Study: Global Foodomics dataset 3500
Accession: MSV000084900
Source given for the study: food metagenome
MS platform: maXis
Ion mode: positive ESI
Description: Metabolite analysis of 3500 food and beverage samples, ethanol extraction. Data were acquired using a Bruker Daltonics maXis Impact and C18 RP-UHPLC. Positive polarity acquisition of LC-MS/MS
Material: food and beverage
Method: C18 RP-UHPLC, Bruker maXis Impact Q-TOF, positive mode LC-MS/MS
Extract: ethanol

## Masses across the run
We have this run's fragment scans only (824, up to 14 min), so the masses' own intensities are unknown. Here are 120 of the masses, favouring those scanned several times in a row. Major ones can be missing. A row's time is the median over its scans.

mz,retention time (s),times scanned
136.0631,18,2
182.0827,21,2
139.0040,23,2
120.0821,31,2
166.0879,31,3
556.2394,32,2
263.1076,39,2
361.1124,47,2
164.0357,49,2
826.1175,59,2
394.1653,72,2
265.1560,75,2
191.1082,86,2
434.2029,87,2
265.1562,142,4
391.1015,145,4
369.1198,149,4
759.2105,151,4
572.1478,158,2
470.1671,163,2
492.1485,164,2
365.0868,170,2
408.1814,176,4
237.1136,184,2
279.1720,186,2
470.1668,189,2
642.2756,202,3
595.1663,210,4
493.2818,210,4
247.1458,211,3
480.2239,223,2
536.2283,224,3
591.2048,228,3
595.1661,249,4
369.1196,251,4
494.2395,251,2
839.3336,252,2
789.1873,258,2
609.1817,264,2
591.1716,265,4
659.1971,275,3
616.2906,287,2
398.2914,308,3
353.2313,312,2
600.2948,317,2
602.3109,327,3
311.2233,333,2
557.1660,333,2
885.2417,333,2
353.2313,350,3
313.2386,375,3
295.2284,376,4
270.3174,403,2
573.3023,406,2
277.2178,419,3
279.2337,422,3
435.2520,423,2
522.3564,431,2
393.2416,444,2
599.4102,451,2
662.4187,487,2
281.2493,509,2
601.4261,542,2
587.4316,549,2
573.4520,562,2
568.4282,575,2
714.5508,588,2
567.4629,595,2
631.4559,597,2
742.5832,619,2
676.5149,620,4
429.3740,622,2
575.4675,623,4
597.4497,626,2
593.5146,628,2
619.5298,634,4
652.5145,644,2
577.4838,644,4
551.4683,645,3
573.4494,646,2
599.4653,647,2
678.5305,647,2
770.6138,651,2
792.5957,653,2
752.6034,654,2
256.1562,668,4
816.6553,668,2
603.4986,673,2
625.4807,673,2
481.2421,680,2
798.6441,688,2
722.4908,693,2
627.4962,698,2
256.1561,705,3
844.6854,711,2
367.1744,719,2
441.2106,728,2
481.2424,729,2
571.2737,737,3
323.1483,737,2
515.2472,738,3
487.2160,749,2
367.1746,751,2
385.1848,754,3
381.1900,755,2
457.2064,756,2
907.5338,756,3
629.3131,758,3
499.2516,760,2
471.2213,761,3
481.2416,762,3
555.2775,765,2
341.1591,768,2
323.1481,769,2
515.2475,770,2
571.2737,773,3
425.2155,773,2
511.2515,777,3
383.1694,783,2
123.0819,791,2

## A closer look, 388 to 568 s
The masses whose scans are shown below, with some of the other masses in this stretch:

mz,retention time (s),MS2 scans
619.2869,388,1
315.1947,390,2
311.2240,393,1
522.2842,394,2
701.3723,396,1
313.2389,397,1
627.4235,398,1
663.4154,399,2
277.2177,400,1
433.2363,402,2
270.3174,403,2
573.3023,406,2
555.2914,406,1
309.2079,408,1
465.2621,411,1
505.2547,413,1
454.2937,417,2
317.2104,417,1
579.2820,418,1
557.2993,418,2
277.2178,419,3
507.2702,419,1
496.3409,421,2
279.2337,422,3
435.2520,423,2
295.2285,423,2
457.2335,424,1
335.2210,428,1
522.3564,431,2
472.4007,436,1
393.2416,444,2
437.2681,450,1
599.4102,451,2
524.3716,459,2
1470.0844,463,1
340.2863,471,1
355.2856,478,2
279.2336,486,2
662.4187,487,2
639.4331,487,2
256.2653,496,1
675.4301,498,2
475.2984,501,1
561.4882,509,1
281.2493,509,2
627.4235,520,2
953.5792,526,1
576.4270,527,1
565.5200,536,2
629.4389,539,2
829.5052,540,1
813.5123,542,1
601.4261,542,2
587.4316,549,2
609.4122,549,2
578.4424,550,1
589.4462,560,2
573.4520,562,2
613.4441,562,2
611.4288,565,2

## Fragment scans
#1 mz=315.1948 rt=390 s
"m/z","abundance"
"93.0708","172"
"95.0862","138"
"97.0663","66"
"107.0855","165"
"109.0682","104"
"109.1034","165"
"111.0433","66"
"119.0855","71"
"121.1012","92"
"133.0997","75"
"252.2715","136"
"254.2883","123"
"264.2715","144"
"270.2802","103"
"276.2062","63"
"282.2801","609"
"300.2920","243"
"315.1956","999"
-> Ion formula probably C20H27O3+. This scan alone may not settle the call.

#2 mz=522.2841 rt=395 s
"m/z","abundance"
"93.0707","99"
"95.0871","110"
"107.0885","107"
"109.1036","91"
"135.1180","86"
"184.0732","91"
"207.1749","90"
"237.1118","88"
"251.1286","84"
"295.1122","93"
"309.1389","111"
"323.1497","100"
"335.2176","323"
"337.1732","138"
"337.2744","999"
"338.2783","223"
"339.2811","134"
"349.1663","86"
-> A weak lead: LPS 18:2, C24H44NO9P, [M+H]+.
Fragment ions: m/z 93.0707 C7H9+; m/z 95.0871 C7H11+; m/z 109.1036 C8H13+; m/z 135.1180 C10H15+; m/z 184.0732 C5H15NO4P+; m/z 207.1749 C14H23O+; m/z 251.1286 C14H19O4+; m/z 337.2744 C21H37O3+; m/z 349.1663 C12H30O9P+

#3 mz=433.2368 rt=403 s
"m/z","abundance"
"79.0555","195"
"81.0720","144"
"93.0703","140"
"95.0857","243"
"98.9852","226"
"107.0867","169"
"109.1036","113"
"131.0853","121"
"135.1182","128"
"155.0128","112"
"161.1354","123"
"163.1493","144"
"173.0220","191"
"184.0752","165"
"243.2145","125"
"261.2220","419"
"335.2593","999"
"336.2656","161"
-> Likely formula C21H37O7P ([M+H]+, ion C21H38O7P+). Class: Glycerophospholipids.
Fragment ions: m/z 79.0555 C6H7+; m/z 81.0720 C6H9+; m/z 93.0703 C7H9+; m/z 95.0857 C7H11+; m/z 98.9852 H4O4P+; m/z 107.0867 C8H11+; m/z 109.1036 C8H13+; m/z 131.0853 C10H11+; m/z 135.1182 C10H15+; m/z 161.1354 C12H17+; m/z 163.1493 C12H19+; m/z 173.0220 C3H10O6P+; m/z 243.2145 C18H27+; m/z 261.2220 C18H29O+; m/z 335.2593 C21H35O3+

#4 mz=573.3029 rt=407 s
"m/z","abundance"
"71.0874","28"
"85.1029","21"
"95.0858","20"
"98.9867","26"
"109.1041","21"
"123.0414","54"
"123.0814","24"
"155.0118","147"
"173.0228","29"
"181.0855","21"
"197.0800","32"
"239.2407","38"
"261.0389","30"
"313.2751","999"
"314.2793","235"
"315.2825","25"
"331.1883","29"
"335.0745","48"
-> Probably LPI 16:0, C25H49O12P, as [M+H]+.
Fragment ions: m/z 155.0118 C3H8O5P+; m/z 313.2751 C19H37O3+; m/z 335.0745 C9H20O11P+

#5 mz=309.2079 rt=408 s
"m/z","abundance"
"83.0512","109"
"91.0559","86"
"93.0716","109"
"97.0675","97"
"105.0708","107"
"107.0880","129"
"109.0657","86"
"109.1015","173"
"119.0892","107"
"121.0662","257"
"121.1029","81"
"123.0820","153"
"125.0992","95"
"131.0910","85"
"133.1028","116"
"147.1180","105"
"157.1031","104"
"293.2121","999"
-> Ion formula probably C18H29O4+.
Fragment ions: m/z 83.0512 C5H7O+; m/z 91.0559 C7H7+; m/z 93.0716 C7H9+; m/z 105.0708 C8H9+; m/z 107.0880 C8H11+; m/z 109.0657 C7H9O+; m/z 109.1015 C8H13+; m/z 121.0662 C8H9O+; m/z 121.1029 C9H13+; m/z 123.0820 C8H11O+; m/z 133.1028 C10H13+; m/z 147.1180 C11H15+; m/z 157.1031 C12H13+

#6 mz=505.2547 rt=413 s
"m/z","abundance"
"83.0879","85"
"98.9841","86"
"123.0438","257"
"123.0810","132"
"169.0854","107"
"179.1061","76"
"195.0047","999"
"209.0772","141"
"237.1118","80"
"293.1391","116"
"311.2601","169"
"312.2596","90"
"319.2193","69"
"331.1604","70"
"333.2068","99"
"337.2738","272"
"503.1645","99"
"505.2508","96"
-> Probably LPG 16:1, C22H43O9P, as [M+Na]+. This scan alone may not settle the call.
Fragment ions: m/z 83.0879 C6H11+; m/z 123.0810 C8H11O+; m/z 169.0854 C7H14NaO3+; m/z 179.1061 C9H16NaO2+; m/z 195.0047 C3H9NaO6P+; m/z 237.1118 C11H18NaO4+

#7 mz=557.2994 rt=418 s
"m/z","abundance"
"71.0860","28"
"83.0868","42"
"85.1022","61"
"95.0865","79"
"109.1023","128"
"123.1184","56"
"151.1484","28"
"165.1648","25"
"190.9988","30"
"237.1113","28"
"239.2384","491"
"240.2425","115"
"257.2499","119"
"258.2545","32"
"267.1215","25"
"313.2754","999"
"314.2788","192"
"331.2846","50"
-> A weak lead: SQMG 16:0, C25H48O11S, [M+H]+.
Fragment ions: m/z 83.0868 C6H11+; m/z 85.1022 C6H13+; m/z 95.0865 C7H11+; m/z 109.1023 C8H13+; m/z 123.1184 C9H15+; m/z 239.2384 C16H31O+; m/z 257.2499 C16H33O2+; m/z 313.2754 C19H37O3+; m/z 331.2846 C19H39O4+

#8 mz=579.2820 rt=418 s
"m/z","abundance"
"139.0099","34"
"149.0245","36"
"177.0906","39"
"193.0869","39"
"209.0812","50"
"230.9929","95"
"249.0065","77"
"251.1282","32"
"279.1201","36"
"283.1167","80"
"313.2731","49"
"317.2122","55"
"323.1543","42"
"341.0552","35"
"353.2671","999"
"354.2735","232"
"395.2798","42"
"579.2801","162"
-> Elutes with scan 7, and together they fit one molecule, C25H48O11S, as [M+H]+ there and [M+Na]+ here. Probably SQMG 16:0, C25H48O11S, as [M+Na]+.
Fragment ions: m/z 323.1543 C14H27O6S+; m/z 353.2671 C19H38NaO4+; m/z 579.2801 C25H48NaO11S+ precursor

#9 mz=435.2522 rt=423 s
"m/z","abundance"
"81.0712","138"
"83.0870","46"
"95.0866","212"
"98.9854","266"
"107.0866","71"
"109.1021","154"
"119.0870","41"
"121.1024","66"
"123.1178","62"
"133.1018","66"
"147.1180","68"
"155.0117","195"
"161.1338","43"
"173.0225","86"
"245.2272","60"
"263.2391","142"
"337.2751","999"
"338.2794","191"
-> A weak lead: LPA 18:2, C21H39O7P, [M+H]+. The call may need more than this one scan.
Fragment ions: m/z 81.0712 C6H9+; m/z 83.0870 C6H11+; m/z 95.0866 C7H11+; m/z 98.9854 H4O4P+; m/z 107.0866 C8H11+; m/z 109.1021 C8H13+; m/z 119.0870 C9H11+; m/z 121.1024 C9H13+; m/z 123.1178 C9H15+; m/z 133.1018 C10H13+; m/z 147.1180 C11H15+; m/z 155.0117 C3H8O5P+; m/z 161.1338 C12H17+; m/z 173.0225 C3H10O6P+; m/z 245.2272 C18H29+; m/z 263.2391 C18H31O+; m/z 337.2751 C21H37O3+

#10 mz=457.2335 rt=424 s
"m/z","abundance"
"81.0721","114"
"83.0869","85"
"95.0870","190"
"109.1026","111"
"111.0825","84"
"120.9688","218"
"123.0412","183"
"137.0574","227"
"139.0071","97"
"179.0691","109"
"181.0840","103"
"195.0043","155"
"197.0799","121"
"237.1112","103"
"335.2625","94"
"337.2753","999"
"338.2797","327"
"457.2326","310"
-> Comes out with scan 9, and together they fit one molecule, C21H39O7P, as [M+H]+ there and [M+Na]+ here. Probably LPA 18:2, C21H39O7P, as [M+Na]+.
Fragment ions: m/z 81.0721 C6H9+; m/z 83.0869 C6H11+; m/z 95.0870 C7H11+; m/z 109.1026 C8H13+; m/z 111.0825 C7H11O+; m/z 120.9688 C2H2O4P+; m/z 123.0412 C5H8NaO2+; m/z 137.0574 C6H10NaO2+; m/z 179.0691 C8H12NaO3+; m/z 181.0840 C8H14NaO3+; m/z 195.0043 C3H9NaO6P+; m/z 197.0799 C8H14NaO4+; m/z 237.1112 C11H18NaO4+; m/z 335.2625 C19H36NaO3+; m/z 337.2753 C19H38NaO3+; m/z 457.2326 C21H39NaO7P+ precursor

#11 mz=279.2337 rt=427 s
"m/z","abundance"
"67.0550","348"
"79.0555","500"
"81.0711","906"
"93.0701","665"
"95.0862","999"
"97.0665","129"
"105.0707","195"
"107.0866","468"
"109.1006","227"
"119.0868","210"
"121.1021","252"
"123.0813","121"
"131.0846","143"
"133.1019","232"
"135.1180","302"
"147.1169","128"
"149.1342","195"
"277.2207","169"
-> Probably FA 18:3, C18H30O2, as [M+H]+.
Fragment ions: m/z 67.0550 C5H7+; m/z 79.0555 C6H7+; m/z 81.0711 C6H9+; m/z 93.0701 C7H9+; m/z 95.0862 C7H11+; m/z 97.0665 C6H9O+; m/z 105.0707 C8H9+; m/z 107.0866 C8H11+; m/z 109.1006 C8H13+; m/z 119.0868 C9H11+; m/z 121.1021 C9H13+; m/z 123.0813 C8H11O+; m/z 133.1019 C10H13+; m/z 135.1180 C10H15+; m/z 147.1169 C11H15+; m/z 149.1342 C11H17+

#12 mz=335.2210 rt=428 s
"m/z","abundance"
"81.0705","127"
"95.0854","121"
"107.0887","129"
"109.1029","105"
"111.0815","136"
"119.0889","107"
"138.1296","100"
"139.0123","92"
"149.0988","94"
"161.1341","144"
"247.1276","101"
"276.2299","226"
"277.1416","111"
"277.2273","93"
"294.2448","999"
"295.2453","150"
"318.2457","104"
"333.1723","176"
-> Ion formula probably C18H32NaO4+. This ion alone may not settle the call. Some main peaks are unassigned, so the spectrum may be mixed.

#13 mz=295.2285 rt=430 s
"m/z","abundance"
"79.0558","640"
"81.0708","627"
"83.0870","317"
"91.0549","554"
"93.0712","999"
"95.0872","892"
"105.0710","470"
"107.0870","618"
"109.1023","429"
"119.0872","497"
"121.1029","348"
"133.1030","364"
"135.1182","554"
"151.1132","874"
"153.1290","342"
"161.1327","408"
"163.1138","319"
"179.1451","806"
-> A weak lead: FA 18:3;O, C18H30O3, [M+H]+.
Fragment ions: m/z 79.0558 C6H7+; m/z 81.0708 C6H9+; m/z 83.0870 C6H11+; m/z 91.0549 C7H7+; m/z 93.0712 C7H9+; m/z 95.0872 C7H11+; m/z 105.0710 C8H9+; m/z 107.0870 C8H11+; m/z 109.1023 C8H13+; m/z 119.0872 C9H11+; m/z 121.1029 C9H13+; m/z 133.1030 C10H13+; m/z 135.1182 C10H15+; m/z 151.1132 C10H15O+; m/z 153.1290 C10H17O+; m/z 161.1327 C12H17+; m/z 163.1138 C11H15O+; m/z 179.1451 C12H19O+

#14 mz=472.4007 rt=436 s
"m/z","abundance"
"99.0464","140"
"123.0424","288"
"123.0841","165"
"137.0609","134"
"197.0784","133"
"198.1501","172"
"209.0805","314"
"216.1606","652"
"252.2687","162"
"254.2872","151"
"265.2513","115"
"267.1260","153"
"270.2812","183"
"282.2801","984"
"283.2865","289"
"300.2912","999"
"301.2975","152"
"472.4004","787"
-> Ion formula probably C27H54NO5+.
Fragment ions: m/z 99.0464 C5H7O2+; m/z 137.0609 C8H9O2+; m/z 198.1501 C11H20NO2+; m/z 216.1606 C11H22NO3+; m/z 252.2687 C17H34N+; m/z 254.2872 C17H36N+; m/z 270.2812 C17H36NO+; m/z 282.2801 C18H36NO+; m/z 300.2912 C18H38NO2+; m/z 472.4004 C27H54NO5+ precursor

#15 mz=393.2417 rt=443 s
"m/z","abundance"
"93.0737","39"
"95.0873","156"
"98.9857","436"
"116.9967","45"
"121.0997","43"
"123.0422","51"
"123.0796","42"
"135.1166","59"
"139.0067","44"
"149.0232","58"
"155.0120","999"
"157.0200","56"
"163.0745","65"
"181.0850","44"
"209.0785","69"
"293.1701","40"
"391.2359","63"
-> The ion is C19H38O6P+.
Fragment ions: m/z 95.0873 C7H11+; m/z 98.9857 H4O4P+; m/z 135.1166 C10H15+; m/z 149.0232 C8H5O3+; m/z 155.0120 C3H8O5P+

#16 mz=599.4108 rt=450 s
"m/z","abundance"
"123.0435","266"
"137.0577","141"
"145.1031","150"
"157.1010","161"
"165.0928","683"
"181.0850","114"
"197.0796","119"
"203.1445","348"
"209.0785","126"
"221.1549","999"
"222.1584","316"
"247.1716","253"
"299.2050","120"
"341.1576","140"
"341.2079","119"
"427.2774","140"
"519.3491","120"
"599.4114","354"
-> Ion formula probably C40H55O4+. This scan alone may not settle the call.
Fragment ions: m/z 145.1031 C11H13+; m/z 165.0928 C10H13O2+; m/z 203.1445 C14H19O+; m/z 221.1549 C14H21O2+; m/z 247.1716 C16H23O2+; m/z 299.2050 C20H27O2+; m/z 341.1576 C24H21O2+; m/z 519.3491 C34H47O4+; m/z 599.4114 C40H55O4+ precursor

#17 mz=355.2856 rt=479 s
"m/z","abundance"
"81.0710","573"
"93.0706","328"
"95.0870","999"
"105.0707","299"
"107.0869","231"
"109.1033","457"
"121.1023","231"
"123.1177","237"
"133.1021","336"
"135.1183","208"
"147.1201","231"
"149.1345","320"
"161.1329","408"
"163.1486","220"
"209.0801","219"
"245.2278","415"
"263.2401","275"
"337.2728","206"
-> Likely formula C21H38O4 ([M+H]+, ion C21H39O4+).
Fragment ions: m/z 81.0710 C6H9+; m/z 93.0706 C7H9+; m/z 95.0870 C7H11+; m/z 105.0707 C8H9+; m/z 107.0869 C8H11+; m/z 109.1033 C8H13+; m/z 121.1023 C9H13+; m/z 123.1177 C9H15+; m/z 133.1021 C10H13+; m/z 135.1183 C10H15+; m/z 149.1345 C11H17+; m/z 161.1329 C12H17+; m/z 163.1486 C12H19+; m/z 245.2278 C18H29+; m/z 263.2401 C18H31O+

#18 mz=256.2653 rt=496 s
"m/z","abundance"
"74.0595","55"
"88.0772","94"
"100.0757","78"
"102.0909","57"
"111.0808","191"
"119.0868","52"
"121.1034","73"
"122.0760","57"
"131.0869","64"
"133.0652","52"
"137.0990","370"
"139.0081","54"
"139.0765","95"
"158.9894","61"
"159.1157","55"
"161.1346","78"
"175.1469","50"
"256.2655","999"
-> The ion is C16H34NO+. This scan alone may not settle the call.

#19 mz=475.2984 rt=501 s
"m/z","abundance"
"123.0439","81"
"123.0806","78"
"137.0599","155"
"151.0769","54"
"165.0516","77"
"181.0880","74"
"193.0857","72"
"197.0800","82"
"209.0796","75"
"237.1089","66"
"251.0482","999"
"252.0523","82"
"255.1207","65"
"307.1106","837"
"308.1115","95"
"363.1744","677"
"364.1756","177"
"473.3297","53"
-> Likely formula C28H43O4P ([M+H]+, ion C28H44O4P+).
Fragment ions: m/z 123.0806 C8H11O+; m/z 251.0482 C12H12O4P+; m/z 255.1207 C20H15+; m/z 307.1106 C16H20O4P+; m/z 363.1744 C20H28O4P+
Structure candidates for C28H43O4P [M+H]+, most likely first: bis(2,4-ditert-butylphenyl) hydrogen phosphate, CC(C)(C)c1ccc(OP(=O)(O)Oc2ccc(C(C)(C)C)cc2C(C)(C)C)c(C(C)(C)C)c1, p=0.44; bis(2,6-ditert-butylphenyl) hydrogen phosphate, CC(C)(C)c1cccc(C(C)(C)C)c1OP(=O)(O)Oc1c(C(C)(C)C)cccc1C(C)(C)C, p=0.07; bis(4-tert-butylphenyl) 2-ethylhexyl phosphate, CCCCC(CC)COP(=O)(Oc1ccc(C(C)(C)C)cc1)Oc1ccc(C(C)(C)C)cc1, p=0.04; CC(C)(C)CC(C)(C)c1ccc(OP(=O)(O)Oc2ccc(C(C)(C)CC(C)(C)C)cc2)cc1, p=0.03; other, p=0.42

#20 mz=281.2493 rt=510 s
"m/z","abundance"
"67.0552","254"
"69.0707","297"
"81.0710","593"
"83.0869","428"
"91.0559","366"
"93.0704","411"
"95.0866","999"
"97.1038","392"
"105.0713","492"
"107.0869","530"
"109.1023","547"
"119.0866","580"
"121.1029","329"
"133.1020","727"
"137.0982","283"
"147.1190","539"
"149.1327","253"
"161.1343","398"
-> A weak lead: FA 18:1;O, C18H34O3, [M+H-H2O]+.
Fragment ions: m/z 67.0552 C5H7+; m/z 69.0707 C5H9+; m/z 81.0710 C6H9+; m/z 83.0869 C6H11+; m/z 91.0559 C7H7+; m/z 93.0704 C7H9+; m/z 95.0866 C7H11+; m/z 97.1038 C7H13+; m/z 105.0713 C8H9+; m/z 107.0869 C8H11+; m/z 109.1023 C8H13+; m/z 119.0866 C9H11+; m/z 121.1029 C9H13+; m/z 133.1020 C10H13+; m/z 137.0982 C9H13O+; m/z 147.1190 C11H15+; m/z 149.1327 C11H17+

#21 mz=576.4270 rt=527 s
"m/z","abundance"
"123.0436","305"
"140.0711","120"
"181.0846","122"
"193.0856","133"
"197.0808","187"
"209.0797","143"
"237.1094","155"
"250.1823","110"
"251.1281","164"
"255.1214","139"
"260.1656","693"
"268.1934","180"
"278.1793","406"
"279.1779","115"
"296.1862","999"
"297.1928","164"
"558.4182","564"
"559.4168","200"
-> Tentative formulas, best first: C29H58N3O8+ 0.30. Losses from the precursor: H2O to 558.4182.

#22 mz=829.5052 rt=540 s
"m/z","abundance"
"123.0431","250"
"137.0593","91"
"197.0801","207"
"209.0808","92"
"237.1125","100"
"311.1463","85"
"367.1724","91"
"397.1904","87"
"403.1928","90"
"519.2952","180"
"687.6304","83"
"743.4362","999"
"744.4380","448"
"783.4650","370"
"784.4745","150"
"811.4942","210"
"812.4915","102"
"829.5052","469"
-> Losses from the precursor: H2O to 811.4942, C2H6O to 783.4650.

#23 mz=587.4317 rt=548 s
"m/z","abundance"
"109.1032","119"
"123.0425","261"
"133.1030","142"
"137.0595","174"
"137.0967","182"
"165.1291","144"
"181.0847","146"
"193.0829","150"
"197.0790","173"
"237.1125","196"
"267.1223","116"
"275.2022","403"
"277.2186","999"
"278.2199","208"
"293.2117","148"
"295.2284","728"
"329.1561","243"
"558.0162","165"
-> By mass alone: 133.1030 C10H13+, 109.1032 C8H13+.

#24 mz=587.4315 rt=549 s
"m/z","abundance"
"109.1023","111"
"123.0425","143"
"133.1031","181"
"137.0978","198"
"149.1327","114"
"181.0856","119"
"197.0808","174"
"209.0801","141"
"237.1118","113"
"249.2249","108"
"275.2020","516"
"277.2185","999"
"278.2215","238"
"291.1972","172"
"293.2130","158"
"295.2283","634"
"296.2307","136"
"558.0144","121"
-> By mass alone: 133.1031 C10H13+.

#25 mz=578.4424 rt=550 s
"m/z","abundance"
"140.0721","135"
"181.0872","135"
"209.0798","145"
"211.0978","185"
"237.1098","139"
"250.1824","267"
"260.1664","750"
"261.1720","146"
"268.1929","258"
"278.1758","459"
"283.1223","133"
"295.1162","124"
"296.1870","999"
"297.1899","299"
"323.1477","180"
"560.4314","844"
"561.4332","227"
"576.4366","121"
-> Tentative formulas, best first: C32H61NNaO6+ 0.11. Losses from the precursor: H2O to 560.4314.

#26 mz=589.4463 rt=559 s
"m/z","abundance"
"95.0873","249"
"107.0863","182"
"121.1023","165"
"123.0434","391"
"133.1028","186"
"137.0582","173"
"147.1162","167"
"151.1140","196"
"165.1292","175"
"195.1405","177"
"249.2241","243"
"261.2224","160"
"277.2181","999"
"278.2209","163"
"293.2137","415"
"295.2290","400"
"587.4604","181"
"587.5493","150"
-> By mass alone: 133.1028 C10H13+, 95.0873 C7H11+.

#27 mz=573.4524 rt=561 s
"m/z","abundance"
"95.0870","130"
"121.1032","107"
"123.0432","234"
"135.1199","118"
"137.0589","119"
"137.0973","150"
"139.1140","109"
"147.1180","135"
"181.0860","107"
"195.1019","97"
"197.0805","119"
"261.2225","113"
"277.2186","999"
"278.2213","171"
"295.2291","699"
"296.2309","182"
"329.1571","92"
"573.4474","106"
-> Ion formula probably C36H61O5+. This scan alone may not settle the call.
Fragment ions: m/z 95.0870 C7H11+; m/z 121.1032 C9H13+; m/z 137.0973 C9H13O+; m/z 139.1140 C9H15O+; m/z 147.1180 C11H15+; m/z 181.0860 C10H13O3+; m/z 195.1019 C11H15O3+; m/z 261.2225 C18H29O+; m/z 277.2186 C18H29O2+; m/z 295.2291 C18H31O3+

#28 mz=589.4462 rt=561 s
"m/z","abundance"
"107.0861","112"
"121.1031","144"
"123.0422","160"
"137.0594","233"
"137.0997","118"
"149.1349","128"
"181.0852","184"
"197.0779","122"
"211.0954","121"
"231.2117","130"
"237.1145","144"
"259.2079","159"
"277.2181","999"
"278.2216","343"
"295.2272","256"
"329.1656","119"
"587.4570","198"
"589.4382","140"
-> Tentative formulas, best first: C31H61N2O8+ 0.25. By mass alone: 149.1349 C11H17+, 121.1031 C9H13+.

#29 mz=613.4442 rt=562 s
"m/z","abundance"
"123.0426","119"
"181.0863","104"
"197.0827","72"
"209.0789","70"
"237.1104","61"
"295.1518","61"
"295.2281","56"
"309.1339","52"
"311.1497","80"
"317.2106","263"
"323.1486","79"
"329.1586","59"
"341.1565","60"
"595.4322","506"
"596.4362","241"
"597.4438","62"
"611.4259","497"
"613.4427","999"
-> Ion formula probably C36H62NaO6+. This scan alone may not settle the call.

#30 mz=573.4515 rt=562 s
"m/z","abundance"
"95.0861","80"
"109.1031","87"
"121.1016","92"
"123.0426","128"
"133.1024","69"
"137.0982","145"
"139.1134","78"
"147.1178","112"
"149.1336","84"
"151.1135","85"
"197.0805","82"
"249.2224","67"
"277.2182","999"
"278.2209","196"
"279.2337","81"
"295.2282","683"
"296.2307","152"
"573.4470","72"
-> Ion formula probably C36H61O5+. This scan alone may not settle the call.
Fragment ions: m/z 95.0861 C7H11+; m/z 109.1031 C8H13+; m/z 121.1016 C9H13+; m/z 133.1024 C10H13+; m/z 137.0982 C9H13O+; m/z 139.1134 C9H15O+; m/z 147.1178 C11H15+; m/z 149.1336 C11H17+; m/z 151.1135 C10H15O+; m/z 249.2224 C17H29O+; m/z 277.2182 C18H29O2+; m/z 279.2337 C18H31O2+; m/z 295.2282 C18H31O3+

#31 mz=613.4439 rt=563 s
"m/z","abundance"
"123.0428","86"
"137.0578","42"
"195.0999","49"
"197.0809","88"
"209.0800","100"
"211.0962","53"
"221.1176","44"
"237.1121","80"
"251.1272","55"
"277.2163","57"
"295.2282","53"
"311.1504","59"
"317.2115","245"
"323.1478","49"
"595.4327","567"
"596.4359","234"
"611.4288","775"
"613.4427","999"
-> Ion formula probably C36H62NaO6+. This scan alone may not settle the call.
Fragment ions: m/z 123.0428 C5H8NaO2+; m/z 137.0578 C6H10NaO2+; m/z 195.0999 C9H16NaO3+; m/z 211.0962 C9H16NaO4+; m/z 251.1272 C12H20NaO4+; m/z 595.4327 C36H60NaO5+; m/z 613.4427 C36H62NaO6+ precursor

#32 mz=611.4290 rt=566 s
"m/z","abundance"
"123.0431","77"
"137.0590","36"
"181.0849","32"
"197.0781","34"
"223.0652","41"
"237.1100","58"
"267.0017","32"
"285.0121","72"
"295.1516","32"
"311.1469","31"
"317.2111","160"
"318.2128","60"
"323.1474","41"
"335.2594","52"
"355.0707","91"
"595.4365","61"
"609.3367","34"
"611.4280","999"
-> Not annotated.

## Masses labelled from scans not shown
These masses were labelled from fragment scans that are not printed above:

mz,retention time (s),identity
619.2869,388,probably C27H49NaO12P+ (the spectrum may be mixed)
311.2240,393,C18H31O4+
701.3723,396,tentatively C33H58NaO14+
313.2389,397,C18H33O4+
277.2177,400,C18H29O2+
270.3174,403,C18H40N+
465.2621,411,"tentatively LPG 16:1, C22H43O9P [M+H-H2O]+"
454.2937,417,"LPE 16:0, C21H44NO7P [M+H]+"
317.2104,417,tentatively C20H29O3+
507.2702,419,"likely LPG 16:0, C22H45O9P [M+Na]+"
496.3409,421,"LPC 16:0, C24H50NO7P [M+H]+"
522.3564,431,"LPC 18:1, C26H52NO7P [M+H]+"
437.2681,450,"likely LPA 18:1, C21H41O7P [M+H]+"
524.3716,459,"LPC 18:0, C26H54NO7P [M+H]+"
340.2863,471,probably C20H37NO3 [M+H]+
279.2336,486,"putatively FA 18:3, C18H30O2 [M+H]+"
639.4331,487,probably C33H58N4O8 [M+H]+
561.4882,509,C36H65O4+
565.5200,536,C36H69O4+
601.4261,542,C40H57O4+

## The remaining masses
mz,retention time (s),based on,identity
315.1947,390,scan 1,tentatively C20H27O3+
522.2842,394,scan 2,"tentatively LPS 18:2, C24H44NO9P [M+H]+"
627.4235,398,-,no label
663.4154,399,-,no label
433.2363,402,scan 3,probably C21H37O7P [M+H]+
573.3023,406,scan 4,"likely LPI 16:0, C25H49O12P [M+H]+"
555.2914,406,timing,probably [M+H-H2O]+ of the molecule that gives 573.3023 (likely LPI 16:0)
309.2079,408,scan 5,tentatively C18H29O4+
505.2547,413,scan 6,"likely LPG 16:1, C22H43O9P [M+Na]+"
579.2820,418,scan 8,"likely SQMG 16:0, C25H48O11S [M+Na]+"
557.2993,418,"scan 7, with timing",probably [M+H]+ of the molecule that gives 579.2820 (likely SQMG 16:0)
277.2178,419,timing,probably [M+H-H2O]+ of the molecule that gives 295.2285 (tentatively FA 18:3;O)
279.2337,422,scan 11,"likely FA 18:3, C18H30O2 [M+H]+"
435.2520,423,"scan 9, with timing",probably [M+H]+ of the molecule that gives 457.2335 (likely LPA 18:2)
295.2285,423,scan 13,"tentatively FA 18:3;O, C18H30O3 [M+H]+"
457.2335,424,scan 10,"likely LPA 18:2, C21H39O7P [M+Na]+"
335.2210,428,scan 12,tentatively C18H32NaO4+ (the spectrum may be mixed)
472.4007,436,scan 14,tentatively C27H54NO5+
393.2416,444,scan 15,C19H38O6P+
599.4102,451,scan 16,tentatively C40H55O4+
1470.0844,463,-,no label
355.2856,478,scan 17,probably C21H38O4 [M+H]+
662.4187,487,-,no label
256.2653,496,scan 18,probably C16H34NO+
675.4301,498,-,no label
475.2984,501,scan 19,probably C28H43O4P [M+H]+
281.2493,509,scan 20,"tentatively FA 18:1;O, C18H34O3 [M+H-H2O]+"
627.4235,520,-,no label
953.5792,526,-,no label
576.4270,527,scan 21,no label
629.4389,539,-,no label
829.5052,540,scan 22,no label
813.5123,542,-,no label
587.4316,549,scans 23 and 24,no label
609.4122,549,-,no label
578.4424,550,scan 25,no label
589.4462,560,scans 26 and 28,no label
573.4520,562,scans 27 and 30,tentatively C36H61O5+
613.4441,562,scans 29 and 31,tentatively C36H62NaO6+
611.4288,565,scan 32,no label

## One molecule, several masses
- At 406 s, 2 masses probably come from one molecule, likely LPI 16:0 (C25H49O12P): 573.3023 [M+H]+ and 555.2914 [M+H-H2O]+.
- At 418 s, 2 masses probably come from one molecule, likely SQMG 16:0 (C25H48O11S): 579.2820 [M+Na]+ and 557.2993 [M+H]+.
- At 423 s, 2 masses probably come from one molecule, tentatively FA 18:3;O (C18H30O3): 295.2285 [M+H]+ and 277.2178 [M+H-H2O]+.
- At 424 s, 2 masses probably come from one molecule, likely LPA 18:2 (C21H39O7P): 457.2335 [M+Na]+ and 435.2520 [M+H]+.